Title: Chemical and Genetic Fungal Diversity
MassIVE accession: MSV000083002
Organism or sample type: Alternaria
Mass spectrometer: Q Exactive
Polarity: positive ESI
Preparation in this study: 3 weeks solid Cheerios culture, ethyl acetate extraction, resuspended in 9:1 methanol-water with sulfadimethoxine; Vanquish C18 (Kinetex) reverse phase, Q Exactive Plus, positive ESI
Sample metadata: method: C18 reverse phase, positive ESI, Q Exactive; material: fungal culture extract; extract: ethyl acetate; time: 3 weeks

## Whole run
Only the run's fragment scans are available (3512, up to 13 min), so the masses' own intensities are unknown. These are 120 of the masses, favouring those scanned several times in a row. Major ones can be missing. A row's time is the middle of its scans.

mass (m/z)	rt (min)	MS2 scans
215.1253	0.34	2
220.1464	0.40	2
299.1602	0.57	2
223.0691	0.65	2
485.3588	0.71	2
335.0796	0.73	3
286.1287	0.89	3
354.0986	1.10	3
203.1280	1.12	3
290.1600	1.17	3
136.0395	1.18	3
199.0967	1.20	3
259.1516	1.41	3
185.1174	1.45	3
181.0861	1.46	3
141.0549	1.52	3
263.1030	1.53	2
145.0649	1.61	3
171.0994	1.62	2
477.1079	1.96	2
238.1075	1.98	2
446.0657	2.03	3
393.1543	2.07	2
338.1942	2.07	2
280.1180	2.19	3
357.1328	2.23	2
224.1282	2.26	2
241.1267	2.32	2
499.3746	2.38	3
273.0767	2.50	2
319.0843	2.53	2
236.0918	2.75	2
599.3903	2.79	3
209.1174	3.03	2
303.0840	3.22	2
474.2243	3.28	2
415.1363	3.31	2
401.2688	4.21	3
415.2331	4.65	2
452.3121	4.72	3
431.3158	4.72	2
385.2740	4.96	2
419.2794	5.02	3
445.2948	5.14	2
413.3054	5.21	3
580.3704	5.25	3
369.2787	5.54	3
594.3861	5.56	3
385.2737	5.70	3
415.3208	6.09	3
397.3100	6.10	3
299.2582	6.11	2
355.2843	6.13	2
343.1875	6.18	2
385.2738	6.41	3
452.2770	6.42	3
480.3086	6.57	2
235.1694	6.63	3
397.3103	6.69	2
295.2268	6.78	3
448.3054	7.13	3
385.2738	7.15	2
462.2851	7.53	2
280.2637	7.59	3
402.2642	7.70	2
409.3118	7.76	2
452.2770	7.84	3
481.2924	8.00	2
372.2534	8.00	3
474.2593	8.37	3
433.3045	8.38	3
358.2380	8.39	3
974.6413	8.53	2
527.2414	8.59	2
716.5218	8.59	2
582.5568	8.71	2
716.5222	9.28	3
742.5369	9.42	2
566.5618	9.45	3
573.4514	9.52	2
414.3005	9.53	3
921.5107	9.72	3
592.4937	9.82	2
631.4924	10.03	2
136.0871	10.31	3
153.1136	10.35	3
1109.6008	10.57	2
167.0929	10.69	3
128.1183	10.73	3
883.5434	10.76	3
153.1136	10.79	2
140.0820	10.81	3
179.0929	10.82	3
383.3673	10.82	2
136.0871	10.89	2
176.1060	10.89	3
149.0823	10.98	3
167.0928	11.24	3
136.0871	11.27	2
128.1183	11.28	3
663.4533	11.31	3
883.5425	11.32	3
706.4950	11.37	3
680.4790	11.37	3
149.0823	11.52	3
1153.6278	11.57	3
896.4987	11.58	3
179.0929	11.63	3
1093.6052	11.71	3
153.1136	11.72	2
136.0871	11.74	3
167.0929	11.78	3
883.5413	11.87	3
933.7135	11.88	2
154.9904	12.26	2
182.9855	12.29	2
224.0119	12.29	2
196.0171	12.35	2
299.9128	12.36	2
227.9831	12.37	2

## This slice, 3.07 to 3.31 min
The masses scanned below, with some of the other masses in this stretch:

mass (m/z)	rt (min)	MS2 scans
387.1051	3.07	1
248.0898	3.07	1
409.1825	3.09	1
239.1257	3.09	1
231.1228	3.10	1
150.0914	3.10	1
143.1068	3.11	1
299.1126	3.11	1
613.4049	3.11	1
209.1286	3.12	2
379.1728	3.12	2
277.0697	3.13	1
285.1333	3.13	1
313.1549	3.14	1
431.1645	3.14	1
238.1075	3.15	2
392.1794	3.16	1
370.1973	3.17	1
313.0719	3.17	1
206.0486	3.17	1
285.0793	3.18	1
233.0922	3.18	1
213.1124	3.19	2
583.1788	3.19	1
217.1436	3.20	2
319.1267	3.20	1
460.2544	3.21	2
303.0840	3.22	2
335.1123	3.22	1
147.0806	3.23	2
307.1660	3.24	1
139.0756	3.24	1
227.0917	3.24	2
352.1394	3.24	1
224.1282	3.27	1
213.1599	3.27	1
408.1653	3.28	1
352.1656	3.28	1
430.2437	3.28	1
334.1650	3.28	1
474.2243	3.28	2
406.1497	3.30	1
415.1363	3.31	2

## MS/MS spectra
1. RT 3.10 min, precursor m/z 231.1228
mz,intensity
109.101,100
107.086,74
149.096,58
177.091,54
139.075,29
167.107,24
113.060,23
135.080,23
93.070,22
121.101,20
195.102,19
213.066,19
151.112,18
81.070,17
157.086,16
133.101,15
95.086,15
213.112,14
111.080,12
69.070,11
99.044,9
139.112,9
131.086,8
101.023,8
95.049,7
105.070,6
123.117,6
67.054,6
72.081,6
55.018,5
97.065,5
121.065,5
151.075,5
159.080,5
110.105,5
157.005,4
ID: Likely formula C11H18O5 ([M+H]+, ion C11H19O5+).

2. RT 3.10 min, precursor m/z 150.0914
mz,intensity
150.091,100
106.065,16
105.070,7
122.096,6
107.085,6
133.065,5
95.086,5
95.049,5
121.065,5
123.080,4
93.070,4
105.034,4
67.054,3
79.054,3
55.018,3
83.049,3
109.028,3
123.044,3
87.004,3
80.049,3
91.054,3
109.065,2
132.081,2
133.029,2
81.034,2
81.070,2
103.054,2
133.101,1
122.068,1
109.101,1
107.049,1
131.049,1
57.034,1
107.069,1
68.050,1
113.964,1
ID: Ion formula C9H12NO+; adduct and structure open.

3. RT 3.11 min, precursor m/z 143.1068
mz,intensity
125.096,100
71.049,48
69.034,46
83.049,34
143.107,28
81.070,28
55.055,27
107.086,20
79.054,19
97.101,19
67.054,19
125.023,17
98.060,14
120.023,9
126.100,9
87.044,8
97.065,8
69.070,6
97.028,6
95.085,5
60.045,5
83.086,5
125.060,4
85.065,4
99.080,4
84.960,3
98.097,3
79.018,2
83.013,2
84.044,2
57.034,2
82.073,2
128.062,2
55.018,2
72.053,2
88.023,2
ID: Ion formula C8H15O2+; adduct and structure open.

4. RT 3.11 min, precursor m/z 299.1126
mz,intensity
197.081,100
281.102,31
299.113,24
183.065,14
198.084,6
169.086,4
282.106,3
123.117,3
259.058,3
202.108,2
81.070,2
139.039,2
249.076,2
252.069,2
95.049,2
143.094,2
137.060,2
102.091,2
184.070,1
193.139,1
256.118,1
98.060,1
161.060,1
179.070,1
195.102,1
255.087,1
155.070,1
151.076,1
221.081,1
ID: Likely formula C14H18O7 ([M+H]+, ion C14H19O7+).
Structure candidates for C14H18O7 [M+H]+, most likely first:
  COc1cc(C(C)(O)C(O)C(C)=CC(=O)O)oc(=O)c1C (in silico), p=10%
  none of these, p=90%

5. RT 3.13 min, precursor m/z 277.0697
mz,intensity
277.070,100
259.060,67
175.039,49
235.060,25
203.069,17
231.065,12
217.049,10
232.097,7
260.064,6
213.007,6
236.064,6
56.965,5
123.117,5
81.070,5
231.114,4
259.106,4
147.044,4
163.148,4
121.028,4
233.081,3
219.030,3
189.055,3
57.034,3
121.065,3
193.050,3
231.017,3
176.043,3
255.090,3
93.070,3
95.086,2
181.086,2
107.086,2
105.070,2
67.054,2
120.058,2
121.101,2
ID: Likely formula C14H12O6 ([M+H]+, ion C14H13O6+).

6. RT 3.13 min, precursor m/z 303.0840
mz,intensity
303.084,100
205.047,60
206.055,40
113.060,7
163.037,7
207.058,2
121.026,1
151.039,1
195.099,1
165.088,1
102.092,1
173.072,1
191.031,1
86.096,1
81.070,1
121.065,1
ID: Likely formula C14H16O6 ([M+Na]+, ion C14H16NaO6+).
Structure candidates for C14H16O6 [M+Na]+, most likely first:
  COc1cc(C(C)(O)C2OC(=O)C=C2C)oc(=O)c1C (in silico), p=14%
  COC1=CC(=O)OC2(C)C1C1C(OC)=CC(=O)OC12C, p=4%
  none of these, p=82%

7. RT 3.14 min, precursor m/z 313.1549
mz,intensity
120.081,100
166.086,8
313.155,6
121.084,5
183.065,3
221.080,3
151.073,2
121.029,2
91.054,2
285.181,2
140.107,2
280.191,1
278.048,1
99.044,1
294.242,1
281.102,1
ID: [M+H]+ of C18H20N2O3: Phe-Phe, NC(Cc1ccccc1)C(=O)NC(Cc1ccccc1)C(=O)O, or an isomer much like it. Likely class: Carboxylic acids and derivatives.

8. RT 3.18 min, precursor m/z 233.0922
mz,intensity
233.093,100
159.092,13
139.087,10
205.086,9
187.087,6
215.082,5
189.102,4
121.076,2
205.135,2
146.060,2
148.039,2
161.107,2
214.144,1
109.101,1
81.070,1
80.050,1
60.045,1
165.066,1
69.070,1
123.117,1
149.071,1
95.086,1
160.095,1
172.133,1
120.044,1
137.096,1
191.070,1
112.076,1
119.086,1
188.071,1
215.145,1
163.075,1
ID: Likely formula C12H12N2O3 ([M+H]+, ion C12H13N2O3+).

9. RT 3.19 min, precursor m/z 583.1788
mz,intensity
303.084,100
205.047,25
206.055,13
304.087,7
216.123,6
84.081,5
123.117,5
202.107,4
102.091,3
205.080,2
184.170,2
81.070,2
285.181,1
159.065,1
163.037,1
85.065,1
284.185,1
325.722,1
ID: Appears at about the same time as scan 6, and together they fit one molecule, C14H16O6, as [M+Na]+ there and [2M+Na]+ here. So this ion is probably C28H32NaO12+.

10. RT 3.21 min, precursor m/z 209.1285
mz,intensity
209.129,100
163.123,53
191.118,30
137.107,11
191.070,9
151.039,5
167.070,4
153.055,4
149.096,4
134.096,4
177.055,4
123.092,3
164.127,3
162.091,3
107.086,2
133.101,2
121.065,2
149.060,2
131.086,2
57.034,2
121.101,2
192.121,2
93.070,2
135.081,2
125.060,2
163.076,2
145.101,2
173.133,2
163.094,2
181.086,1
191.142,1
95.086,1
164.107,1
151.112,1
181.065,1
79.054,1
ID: Ion formula C11H17N2O2+; adduct and structure open.

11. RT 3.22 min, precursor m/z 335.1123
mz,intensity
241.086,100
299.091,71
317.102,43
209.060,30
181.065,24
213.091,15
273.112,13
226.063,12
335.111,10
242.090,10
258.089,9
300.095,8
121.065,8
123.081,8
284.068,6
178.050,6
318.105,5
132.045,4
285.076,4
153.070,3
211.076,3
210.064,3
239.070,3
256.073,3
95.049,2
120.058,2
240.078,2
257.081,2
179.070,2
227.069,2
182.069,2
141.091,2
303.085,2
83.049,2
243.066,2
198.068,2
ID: Likely formula C17H18O7 ([M+H]+, ion C17H19O7+).

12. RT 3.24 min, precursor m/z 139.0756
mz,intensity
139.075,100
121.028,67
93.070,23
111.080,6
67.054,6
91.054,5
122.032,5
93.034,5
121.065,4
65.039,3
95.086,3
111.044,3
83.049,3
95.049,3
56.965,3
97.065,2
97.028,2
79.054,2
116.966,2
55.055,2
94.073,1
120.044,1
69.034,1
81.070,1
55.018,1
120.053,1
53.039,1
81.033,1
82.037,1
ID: Neutral losses: CH2O2 to 93.070. Ion formula C8H11O2+; adduct and structure open. Possibly formed in the source.

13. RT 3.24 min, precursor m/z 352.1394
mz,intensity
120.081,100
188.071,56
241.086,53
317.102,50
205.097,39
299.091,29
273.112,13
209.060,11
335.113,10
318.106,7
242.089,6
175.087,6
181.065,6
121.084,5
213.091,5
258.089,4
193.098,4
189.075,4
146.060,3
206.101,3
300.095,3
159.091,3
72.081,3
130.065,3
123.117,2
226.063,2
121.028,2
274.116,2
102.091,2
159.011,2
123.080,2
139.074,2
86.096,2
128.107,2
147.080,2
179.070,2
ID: Elutes with scan 11, and together they fit one molecule, C17H18O7, as [M+H]+ there and [M+NH4]+ here. So this ion is probably C17H22NO7+.

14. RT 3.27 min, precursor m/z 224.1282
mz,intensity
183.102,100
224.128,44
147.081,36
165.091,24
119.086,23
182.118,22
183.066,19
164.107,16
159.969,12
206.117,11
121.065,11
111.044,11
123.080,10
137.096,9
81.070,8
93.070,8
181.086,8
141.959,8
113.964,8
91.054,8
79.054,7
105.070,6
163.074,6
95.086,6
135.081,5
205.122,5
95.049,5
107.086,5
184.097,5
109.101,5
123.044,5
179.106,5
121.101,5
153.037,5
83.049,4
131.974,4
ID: Ion formula C12H18NO3+; adduct and structure open.

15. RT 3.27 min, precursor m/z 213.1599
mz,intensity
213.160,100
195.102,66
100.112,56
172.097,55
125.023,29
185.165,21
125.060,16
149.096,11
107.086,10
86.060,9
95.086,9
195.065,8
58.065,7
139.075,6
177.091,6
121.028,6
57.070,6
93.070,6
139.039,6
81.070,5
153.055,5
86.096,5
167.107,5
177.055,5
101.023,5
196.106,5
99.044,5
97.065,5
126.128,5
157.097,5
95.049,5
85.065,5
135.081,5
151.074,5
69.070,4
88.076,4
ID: Neutral losses: CO to 185.165. Likely formula C11H20N2O2 ([M+H]+, ion C11H21N2O2+).

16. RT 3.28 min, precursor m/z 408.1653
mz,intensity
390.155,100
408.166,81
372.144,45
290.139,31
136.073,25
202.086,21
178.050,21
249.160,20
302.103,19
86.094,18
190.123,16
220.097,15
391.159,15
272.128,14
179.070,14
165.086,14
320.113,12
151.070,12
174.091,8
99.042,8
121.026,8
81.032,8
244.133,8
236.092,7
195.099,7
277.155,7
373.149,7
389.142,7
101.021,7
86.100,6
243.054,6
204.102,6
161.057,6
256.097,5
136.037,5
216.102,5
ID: Likely formula C20H25NO8 ([M+H]+, ion C20H26NO8+).

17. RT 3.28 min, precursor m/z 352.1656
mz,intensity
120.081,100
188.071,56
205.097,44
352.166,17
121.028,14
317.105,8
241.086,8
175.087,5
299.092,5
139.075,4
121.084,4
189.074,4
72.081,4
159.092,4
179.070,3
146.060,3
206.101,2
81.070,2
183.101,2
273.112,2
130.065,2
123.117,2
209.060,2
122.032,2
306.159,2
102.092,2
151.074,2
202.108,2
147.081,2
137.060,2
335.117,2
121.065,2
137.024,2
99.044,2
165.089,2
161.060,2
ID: [M+H]+ of C20H21N3O3. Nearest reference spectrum H-phe-trp-oh, NC(Cc1ccccc1)C(=O)NC(Cc1c[nH]c2ccccc12)C(=O)O; the fit is partial, so an isomer is as likely. (Organic acids and derivatives > Carboxylic acids and derivatives)

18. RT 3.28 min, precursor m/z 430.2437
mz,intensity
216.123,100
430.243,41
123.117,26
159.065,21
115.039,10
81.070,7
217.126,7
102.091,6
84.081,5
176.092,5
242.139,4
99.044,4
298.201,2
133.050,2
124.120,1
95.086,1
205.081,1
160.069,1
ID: [M+H]+ of C21H35NO8, probably COC(=O)CCC(=O)OCCN1C(C)(C)CC(OC(=O)CCC(=O)OC)CC1(C)C. Likely class: Carboxylic acids and derivatives.
Structure candidates for C21H35NO8 [M+H]+, most likely first:
  COC(=O)CCC(=O)OCCN1C(C)(C)CC(OC(=O)CCC(=O)OC)CC1(C)C, p=78%
  none of these, p=22%

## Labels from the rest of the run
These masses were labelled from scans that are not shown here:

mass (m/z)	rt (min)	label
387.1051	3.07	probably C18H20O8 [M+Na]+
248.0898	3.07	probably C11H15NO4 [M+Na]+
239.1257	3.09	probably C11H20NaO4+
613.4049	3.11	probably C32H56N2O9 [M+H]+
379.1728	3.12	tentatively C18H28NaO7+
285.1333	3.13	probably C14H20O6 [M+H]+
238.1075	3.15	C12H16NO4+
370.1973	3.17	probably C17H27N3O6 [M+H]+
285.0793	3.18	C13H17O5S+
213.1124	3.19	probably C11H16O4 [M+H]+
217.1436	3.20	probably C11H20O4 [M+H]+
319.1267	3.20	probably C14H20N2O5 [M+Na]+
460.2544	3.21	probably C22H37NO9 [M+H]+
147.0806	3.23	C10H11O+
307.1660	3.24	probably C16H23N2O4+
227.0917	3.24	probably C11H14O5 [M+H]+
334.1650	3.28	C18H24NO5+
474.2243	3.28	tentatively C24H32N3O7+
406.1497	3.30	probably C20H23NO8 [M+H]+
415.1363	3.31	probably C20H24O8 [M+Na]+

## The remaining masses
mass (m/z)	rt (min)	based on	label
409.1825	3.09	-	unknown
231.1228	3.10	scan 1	probably C11H18O5 [M+H]+
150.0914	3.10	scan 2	C9H12NO+
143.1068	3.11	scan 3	C8H15O2+
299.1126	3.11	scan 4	probably C14H18O7 [M+H]+
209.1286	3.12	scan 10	C11H17N2O2+
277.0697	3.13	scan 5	probably C14H12O6 [M+H]+
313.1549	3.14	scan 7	Phe-Phe or an isomer, C18H20N2O3 [M+H]+
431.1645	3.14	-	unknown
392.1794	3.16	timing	probably [M+Na]+ of the molecule that gives 370.1973 (C17H27N3O6)
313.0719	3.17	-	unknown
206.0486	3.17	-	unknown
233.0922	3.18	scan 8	probably C12H12N2O3 [M+H]+
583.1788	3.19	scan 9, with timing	probably [2M+Na]+ of the molecule that gives 303.0840 (C14H16O6)
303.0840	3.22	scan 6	probably C14H16O6 [M+Na]+
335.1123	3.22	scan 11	probably C17H18O7 [M+H]+
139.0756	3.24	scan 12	probably C8H11O2+
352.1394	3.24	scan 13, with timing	probably [M+NH4]+ of the molecule that gives 335.1123 (C17H18O7)
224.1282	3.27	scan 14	C12H18NO3+
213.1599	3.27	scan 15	probably C11H20N2O2 [M+H]+
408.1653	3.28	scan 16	probably C20H25NO8 [M+H]+
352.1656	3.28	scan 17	tentatively H-phe-trp-oh or an isomer, C20H21N3O3 [M+H]+
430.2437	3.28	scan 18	likely COC(=O)CCC(=O)OCCN1C(C)(C)CC(OC(=O)CCC(=O)OC)CC1(C)C, C21H35NO8 [M+H]+, usually a lab contaminant

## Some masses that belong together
- At 3.17 min, 2 masses probably come from one molecule, C17H27N3O6: 370.1973 [M+H]+ and 392.1794 [M+Na]+.
- At 3.22 min, 2 masses probably come from one molecule, C14H16O6: 303.0840 [M+Na]+ and 583.1788 [2M+Na]+.
- At 3.22 min, 2 masses probably come from one molecule, C17H18O7: 335.1123 [M+H]+ and 352.1394 [M+NH4]+.